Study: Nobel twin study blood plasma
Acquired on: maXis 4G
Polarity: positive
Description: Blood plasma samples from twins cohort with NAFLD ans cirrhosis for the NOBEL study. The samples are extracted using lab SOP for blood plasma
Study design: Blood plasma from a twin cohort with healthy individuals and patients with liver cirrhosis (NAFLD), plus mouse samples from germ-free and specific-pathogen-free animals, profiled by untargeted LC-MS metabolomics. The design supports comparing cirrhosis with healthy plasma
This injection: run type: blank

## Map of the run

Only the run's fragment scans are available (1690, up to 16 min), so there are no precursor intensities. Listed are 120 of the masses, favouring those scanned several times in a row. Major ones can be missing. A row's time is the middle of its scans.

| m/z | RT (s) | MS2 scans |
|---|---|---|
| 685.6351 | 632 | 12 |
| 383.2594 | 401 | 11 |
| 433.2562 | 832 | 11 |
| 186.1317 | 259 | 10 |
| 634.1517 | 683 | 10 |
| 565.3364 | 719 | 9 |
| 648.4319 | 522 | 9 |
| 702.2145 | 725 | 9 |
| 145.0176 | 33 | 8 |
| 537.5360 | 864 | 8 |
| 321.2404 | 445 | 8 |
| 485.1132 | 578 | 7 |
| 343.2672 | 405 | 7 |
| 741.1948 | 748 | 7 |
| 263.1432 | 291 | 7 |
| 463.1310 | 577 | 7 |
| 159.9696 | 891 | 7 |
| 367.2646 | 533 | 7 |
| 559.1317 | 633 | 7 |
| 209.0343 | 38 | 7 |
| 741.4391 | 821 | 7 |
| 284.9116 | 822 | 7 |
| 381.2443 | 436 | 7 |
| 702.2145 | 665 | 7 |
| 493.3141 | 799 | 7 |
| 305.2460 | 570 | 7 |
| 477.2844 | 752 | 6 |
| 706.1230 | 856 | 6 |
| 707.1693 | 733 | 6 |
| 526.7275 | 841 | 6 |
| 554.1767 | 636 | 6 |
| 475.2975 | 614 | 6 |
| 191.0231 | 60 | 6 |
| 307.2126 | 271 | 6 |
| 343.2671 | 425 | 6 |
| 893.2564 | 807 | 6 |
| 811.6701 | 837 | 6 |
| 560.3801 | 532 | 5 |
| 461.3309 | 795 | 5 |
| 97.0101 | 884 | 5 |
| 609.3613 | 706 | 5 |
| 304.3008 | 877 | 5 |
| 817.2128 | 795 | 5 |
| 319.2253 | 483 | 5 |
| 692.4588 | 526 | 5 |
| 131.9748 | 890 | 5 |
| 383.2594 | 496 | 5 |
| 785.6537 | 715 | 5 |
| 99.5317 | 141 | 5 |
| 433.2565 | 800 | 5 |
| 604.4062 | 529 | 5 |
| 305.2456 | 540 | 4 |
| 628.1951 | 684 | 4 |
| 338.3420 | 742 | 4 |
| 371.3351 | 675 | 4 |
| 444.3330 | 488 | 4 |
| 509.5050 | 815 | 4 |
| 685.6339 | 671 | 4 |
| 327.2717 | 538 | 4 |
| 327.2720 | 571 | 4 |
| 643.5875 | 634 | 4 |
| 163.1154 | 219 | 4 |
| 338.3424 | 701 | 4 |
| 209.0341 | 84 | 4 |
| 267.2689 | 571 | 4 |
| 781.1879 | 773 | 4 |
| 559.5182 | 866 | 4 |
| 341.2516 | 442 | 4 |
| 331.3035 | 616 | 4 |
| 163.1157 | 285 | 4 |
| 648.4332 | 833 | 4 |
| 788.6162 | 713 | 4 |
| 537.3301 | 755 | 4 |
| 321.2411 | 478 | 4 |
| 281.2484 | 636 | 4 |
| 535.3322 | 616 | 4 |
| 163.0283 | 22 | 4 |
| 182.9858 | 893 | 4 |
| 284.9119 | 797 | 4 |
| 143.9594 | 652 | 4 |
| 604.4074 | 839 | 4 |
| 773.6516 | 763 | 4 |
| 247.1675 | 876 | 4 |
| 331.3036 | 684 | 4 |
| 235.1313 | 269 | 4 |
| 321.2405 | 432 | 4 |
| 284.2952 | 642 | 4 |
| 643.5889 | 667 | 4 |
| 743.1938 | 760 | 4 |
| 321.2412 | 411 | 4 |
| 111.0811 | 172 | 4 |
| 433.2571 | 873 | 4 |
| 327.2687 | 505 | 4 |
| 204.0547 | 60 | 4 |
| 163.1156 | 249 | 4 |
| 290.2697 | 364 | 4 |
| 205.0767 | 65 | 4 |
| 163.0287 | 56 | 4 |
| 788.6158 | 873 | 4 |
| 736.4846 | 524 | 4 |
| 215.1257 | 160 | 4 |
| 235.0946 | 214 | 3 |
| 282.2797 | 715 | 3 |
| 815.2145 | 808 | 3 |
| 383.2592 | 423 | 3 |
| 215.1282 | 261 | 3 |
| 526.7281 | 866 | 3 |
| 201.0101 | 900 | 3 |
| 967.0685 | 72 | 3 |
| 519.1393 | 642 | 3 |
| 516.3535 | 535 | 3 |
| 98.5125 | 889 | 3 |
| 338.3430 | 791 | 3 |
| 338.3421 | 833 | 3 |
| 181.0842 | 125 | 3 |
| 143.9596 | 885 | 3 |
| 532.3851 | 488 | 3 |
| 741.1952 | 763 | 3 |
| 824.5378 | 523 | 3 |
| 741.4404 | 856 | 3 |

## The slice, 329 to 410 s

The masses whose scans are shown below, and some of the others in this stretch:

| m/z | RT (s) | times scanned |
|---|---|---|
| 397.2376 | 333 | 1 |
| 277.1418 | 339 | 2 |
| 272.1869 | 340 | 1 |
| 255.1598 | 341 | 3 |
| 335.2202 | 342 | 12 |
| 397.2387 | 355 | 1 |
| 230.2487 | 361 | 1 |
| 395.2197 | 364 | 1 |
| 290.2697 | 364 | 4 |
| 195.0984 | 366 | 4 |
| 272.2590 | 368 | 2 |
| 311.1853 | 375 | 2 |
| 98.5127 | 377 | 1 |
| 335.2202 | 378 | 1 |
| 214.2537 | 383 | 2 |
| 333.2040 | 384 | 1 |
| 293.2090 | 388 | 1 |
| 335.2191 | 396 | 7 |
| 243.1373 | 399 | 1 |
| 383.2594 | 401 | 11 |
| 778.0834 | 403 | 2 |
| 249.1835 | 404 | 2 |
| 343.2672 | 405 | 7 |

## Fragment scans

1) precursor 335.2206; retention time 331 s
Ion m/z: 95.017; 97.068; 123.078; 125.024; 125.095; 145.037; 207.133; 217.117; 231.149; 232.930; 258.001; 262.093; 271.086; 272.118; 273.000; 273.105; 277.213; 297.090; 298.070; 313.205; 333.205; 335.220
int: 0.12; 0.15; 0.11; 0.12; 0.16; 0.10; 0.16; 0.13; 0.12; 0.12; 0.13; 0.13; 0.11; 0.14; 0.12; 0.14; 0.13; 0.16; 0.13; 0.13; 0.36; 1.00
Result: Tentative composition C20H31O4+. This scan alone may not settle the call. Some main peaks are unassigned, so the spectrum may be mixed.

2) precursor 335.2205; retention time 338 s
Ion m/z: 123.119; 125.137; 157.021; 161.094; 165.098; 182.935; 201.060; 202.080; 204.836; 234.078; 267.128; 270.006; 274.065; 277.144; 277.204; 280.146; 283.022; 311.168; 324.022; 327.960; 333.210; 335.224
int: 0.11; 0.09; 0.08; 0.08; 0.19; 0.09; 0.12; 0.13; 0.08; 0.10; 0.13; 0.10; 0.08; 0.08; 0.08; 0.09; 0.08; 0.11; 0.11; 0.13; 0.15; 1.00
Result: No confident match or formula.

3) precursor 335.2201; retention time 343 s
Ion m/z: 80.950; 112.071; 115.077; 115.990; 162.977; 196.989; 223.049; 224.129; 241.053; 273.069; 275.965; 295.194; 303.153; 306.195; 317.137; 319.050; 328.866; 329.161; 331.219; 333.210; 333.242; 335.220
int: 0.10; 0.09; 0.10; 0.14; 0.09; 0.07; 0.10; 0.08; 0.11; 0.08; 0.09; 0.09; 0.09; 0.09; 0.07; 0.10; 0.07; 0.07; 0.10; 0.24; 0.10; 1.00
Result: Tentative composition C20H31O4+. This scan alone may not settle the call.

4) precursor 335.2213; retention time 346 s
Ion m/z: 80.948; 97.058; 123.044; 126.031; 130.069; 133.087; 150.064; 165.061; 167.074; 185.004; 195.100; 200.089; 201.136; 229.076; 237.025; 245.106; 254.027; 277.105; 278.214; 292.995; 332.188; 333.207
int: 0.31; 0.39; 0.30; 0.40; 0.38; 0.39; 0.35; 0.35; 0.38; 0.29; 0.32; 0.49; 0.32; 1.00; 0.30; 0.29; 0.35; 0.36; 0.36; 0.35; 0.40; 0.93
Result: Fragments with one fitting formula: 123.044 C7H7O2+.

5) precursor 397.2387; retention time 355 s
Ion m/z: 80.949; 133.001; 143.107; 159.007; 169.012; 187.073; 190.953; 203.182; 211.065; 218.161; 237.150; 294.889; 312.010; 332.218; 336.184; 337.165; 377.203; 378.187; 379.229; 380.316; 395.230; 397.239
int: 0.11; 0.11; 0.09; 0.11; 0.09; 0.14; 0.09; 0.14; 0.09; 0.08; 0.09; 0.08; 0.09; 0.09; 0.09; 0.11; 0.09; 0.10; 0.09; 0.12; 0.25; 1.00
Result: Precursor loses H2O to 379.229. Fragments with one fitting formula: 143.107 C8H15O2+.

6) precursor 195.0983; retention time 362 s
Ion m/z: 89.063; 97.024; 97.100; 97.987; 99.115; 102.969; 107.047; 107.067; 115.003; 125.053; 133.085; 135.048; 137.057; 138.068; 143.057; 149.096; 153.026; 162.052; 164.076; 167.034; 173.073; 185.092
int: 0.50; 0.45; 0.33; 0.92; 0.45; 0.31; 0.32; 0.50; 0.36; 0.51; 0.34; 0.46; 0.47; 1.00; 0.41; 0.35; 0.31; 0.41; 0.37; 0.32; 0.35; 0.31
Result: Unassigned.

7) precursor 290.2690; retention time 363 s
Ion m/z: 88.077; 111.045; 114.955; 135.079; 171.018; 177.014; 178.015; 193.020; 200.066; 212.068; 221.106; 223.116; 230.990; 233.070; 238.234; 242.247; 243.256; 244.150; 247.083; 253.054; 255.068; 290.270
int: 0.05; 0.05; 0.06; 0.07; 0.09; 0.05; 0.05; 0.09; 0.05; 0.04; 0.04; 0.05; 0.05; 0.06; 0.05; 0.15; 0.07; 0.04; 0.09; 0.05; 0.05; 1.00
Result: Tentative composition C16H36NO3+.

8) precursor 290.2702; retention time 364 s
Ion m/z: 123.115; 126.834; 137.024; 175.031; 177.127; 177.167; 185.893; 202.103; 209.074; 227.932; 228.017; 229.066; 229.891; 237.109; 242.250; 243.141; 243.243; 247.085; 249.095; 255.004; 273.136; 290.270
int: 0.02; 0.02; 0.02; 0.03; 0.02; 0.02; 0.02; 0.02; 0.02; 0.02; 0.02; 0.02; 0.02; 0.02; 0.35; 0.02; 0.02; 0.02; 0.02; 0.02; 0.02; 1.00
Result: Tentative composition C16H36NO3+. This scan alone may not settle the call.

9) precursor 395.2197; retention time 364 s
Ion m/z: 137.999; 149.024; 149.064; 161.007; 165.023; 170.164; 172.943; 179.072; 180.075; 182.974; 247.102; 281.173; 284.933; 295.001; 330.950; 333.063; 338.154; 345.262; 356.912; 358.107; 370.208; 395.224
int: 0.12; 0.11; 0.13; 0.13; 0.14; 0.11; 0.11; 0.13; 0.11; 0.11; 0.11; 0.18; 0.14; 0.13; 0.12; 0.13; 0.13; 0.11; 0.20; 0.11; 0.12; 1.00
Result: Fragments with one fitting formula: 170.164 C9H20N3+.

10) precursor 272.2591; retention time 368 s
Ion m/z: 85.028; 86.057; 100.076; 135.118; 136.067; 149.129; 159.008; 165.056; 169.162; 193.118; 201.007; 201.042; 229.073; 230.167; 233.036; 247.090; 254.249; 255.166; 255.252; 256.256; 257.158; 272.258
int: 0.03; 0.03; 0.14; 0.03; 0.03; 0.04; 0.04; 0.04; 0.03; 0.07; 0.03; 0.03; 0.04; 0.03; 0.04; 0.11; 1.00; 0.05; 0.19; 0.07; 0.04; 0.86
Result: Likely formula C16H33NO2 ([M+H]+, ion C16H34NO2+). Estimated probability 0.74.
Peaks:
- 100.076: C5H10NO+
- 254.249: C16H32NO+
- 272.258: C16H34NO2+ (precursor)

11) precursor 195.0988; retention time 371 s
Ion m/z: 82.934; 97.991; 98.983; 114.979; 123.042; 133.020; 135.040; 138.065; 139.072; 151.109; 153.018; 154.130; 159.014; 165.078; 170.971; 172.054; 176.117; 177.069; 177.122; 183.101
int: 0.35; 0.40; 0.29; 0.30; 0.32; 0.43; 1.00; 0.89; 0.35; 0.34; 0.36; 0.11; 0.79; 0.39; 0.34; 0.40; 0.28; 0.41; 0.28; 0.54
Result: Precursor loses CO2 to 151.109. Fragments with one fitting formula: 138.065 C6H8N3O+.

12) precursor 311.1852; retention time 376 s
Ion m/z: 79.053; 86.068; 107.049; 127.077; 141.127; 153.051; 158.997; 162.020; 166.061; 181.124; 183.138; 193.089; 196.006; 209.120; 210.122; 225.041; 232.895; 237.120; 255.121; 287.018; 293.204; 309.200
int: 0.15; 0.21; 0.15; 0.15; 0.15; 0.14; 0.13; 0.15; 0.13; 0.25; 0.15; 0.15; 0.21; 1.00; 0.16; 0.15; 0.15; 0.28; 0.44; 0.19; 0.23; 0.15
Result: Tentative composition C17H27O5+. This scan alone may not settle the call. Some main peaks are unassigned, so the spectrum may be mixed.

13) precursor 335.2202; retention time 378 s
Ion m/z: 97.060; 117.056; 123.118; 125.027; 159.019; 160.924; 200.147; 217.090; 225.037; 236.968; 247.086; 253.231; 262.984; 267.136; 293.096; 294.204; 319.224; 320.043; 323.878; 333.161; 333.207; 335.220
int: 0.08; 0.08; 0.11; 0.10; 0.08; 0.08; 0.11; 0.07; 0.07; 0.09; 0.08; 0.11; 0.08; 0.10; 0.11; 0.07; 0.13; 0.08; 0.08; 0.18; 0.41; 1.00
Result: Tentative composition C20H31O4+. This scan alone may not settle the call.

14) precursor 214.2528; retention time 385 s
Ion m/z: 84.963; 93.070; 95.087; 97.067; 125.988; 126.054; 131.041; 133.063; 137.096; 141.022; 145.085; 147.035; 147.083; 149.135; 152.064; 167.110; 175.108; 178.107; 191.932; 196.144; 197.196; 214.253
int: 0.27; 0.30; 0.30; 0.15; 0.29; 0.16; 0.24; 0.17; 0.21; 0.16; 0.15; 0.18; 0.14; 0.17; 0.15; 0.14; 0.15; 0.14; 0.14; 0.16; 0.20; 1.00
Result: Tentative composition C14H32N+. Some main peaks are unassigned, so the spectrum may be mixed.

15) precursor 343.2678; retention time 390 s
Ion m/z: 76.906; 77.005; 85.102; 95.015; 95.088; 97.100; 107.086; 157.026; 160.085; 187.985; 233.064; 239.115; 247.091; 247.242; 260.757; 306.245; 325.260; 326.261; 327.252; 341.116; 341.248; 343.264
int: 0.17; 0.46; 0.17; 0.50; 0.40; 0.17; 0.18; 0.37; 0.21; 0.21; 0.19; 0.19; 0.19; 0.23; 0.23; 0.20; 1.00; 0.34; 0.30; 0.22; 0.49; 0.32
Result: Fragments with one fitting formula: 107.086 C8H11+, 97.100 C7H13+.

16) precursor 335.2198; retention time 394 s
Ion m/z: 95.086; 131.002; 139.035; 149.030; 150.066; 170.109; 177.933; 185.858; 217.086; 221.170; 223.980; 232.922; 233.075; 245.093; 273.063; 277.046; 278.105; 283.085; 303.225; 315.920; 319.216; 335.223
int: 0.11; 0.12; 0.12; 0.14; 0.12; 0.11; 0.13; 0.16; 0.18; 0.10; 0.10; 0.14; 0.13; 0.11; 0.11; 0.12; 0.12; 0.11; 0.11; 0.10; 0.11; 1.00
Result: Tentative composition C20H31O4+. This scan alone may not settle the call. Some main peaks are unassigned, so the spectrum may be mixed.

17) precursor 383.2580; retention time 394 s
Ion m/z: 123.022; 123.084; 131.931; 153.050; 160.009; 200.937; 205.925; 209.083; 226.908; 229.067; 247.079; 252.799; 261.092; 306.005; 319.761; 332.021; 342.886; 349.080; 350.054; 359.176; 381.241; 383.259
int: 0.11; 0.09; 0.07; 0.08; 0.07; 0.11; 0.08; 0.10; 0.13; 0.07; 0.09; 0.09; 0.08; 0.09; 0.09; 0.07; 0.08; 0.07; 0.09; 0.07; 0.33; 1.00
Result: Tentative composition C25H35O3+.

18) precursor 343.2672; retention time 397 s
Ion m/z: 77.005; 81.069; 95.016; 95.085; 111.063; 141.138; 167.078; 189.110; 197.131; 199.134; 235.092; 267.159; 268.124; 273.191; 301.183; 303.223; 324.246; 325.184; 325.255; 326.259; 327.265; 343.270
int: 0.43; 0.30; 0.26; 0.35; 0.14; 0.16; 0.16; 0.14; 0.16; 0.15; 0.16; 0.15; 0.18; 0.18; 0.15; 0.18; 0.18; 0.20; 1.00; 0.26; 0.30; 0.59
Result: Tentative formulas, best first: C20H39O2S+ 0.11. Precursor loses H2O to 325.255. Fragments with one fitting formula: 95.085 C7H11+, 81.069 C6H9+.

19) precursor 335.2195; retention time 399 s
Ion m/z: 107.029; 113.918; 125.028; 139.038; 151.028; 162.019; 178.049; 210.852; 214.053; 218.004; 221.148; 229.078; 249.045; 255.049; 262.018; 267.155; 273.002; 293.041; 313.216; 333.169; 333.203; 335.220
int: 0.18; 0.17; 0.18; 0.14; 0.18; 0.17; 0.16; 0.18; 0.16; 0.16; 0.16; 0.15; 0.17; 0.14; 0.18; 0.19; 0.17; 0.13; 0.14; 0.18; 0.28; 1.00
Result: Tentative composition C18H32NaO4+. Some main peaks are unassigned, so the spectrum may be mixed.

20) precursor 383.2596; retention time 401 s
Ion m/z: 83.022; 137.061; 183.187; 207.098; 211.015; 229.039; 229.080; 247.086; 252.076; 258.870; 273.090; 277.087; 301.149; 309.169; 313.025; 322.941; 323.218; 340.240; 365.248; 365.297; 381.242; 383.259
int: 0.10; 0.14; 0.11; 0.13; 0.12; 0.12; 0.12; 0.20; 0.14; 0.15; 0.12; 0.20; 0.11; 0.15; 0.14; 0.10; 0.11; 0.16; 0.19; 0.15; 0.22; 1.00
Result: Precursor loses H2O to 365.248.

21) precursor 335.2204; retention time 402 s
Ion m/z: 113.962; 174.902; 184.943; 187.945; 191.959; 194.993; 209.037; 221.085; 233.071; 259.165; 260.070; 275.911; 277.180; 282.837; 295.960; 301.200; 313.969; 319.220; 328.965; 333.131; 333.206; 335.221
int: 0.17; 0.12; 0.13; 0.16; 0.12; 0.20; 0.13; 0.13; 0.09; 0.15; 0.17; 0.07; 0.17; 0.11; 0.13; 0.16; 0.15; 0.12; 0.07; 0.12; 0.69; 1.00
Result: Tentative composition C20H31O4+. This scan alone may not settle the call. Some main peaks are unassigned, so the spectrum may be mixed.

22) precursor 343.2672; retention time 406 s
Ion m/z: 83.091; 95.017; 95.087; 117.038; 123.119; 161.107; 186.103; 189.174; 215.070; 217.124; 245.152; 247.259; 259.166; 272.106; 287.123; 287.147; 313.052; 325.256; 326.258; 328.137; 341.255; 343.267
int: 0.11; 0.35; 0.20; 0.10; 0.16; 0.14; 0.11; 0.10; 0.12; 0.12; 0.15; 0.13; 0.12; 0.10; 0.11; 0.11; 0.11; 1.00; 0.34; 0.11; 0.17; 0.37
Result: Precursor loses H2O to 325.256.

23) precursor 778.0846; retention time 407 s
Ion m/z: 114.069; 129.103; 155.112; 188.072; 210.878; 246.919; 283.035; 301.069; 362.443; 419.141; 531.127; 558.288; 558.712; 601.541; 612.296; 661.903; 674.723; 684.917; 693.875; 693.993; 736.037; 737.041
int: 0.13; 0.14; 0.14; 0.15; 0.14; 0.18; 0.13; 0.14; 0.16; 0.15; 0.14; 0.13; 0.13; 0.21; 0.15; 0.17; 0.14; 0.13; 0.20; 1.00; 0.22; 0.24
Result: Precursor loses C3H6 to 736.037. Fragments with one fitting formula: 129.103 C6H13N2O+.

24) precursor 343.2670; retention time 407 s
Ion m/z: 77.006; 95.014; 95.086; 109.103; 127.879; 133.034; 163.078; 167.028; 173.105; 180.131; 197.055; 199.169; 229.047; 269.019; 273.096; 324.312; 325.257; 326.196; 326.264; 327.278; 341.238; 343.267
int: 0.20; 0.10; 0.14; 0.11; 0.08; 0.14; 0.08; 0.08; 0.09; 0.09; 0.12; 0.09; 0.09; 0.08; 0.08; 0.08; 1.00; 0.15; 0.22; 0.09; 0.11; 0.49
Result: Tentative formulas, best first: C20H39O2S+ 0.19. Precursor loses H2O to 325.257. Fragments with one fitting formula: 95.086 C7H11+.

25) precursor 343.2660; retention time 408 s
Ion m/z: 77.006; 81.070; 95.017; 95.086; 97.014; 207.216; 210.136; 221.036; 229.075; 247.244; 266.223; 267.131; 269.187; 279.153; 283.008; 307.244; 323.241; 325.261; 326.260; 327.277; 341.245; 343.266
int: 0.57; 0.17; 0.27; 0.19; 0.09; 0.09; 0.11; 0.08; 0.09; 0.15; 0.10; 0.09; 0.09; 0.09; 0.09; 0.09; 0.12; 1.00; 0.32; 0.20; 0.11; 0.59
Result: Fragments with one fitting formula: 95.086 C7H11+, 81.070 C6H9+.

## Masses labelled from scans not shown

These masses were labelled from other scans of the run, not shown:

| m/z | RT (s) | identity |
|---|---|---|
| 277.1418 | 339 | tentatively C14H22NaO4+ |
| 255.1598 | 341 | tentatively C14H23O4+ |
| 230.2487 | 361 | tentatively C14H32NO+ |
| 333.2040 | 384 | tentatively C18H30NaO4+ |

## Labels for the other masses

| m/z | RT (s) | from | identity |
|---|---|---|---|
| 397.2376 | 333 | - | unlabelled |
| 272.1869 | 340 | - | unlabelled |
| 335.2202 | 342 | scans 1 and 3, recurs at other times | tentatively C20H31O4+ (the spectrum may be mixed) (perhaps background, or a peak's tail) |
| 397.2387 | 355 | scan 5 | unlabelled |
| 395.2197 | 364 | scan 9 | unlabelled |
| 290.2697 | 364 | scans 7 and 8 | tentatively C16H36NO3+ |
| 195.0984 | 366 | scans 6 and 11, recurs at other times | unlabelled (perhaps background, or a peak's tail) |
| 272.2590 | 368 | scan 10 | probably C16H33NO2 [M+H]+ |
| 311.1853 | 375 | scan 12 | tentatively C17H27O5+ (the spectrum may be mixed) |
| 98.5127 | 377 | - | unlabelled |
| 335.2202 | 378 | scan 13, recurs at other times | tentatively C20H31O4+ (perhaps background, or a peak's tail) |
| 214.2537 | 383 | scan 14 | tentatively C14H32N+ (the spectrum may be mixed) |
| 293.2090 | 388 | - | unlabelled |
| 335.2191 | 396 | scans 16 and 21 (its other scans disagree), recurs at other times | tentatively C20H31O4+ (the spectrum may be mixed) (perhaps background, or a peak's tail) |
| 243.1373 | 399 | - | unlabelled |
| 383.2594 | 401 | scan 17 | tentatively C25H35O3+ |
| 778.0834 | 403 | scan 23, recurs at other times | unlabelled (perhaps background, or a peak's tail) |
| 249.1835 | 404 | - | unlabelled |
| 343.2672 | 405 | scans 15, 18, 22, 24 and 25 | unlabelled |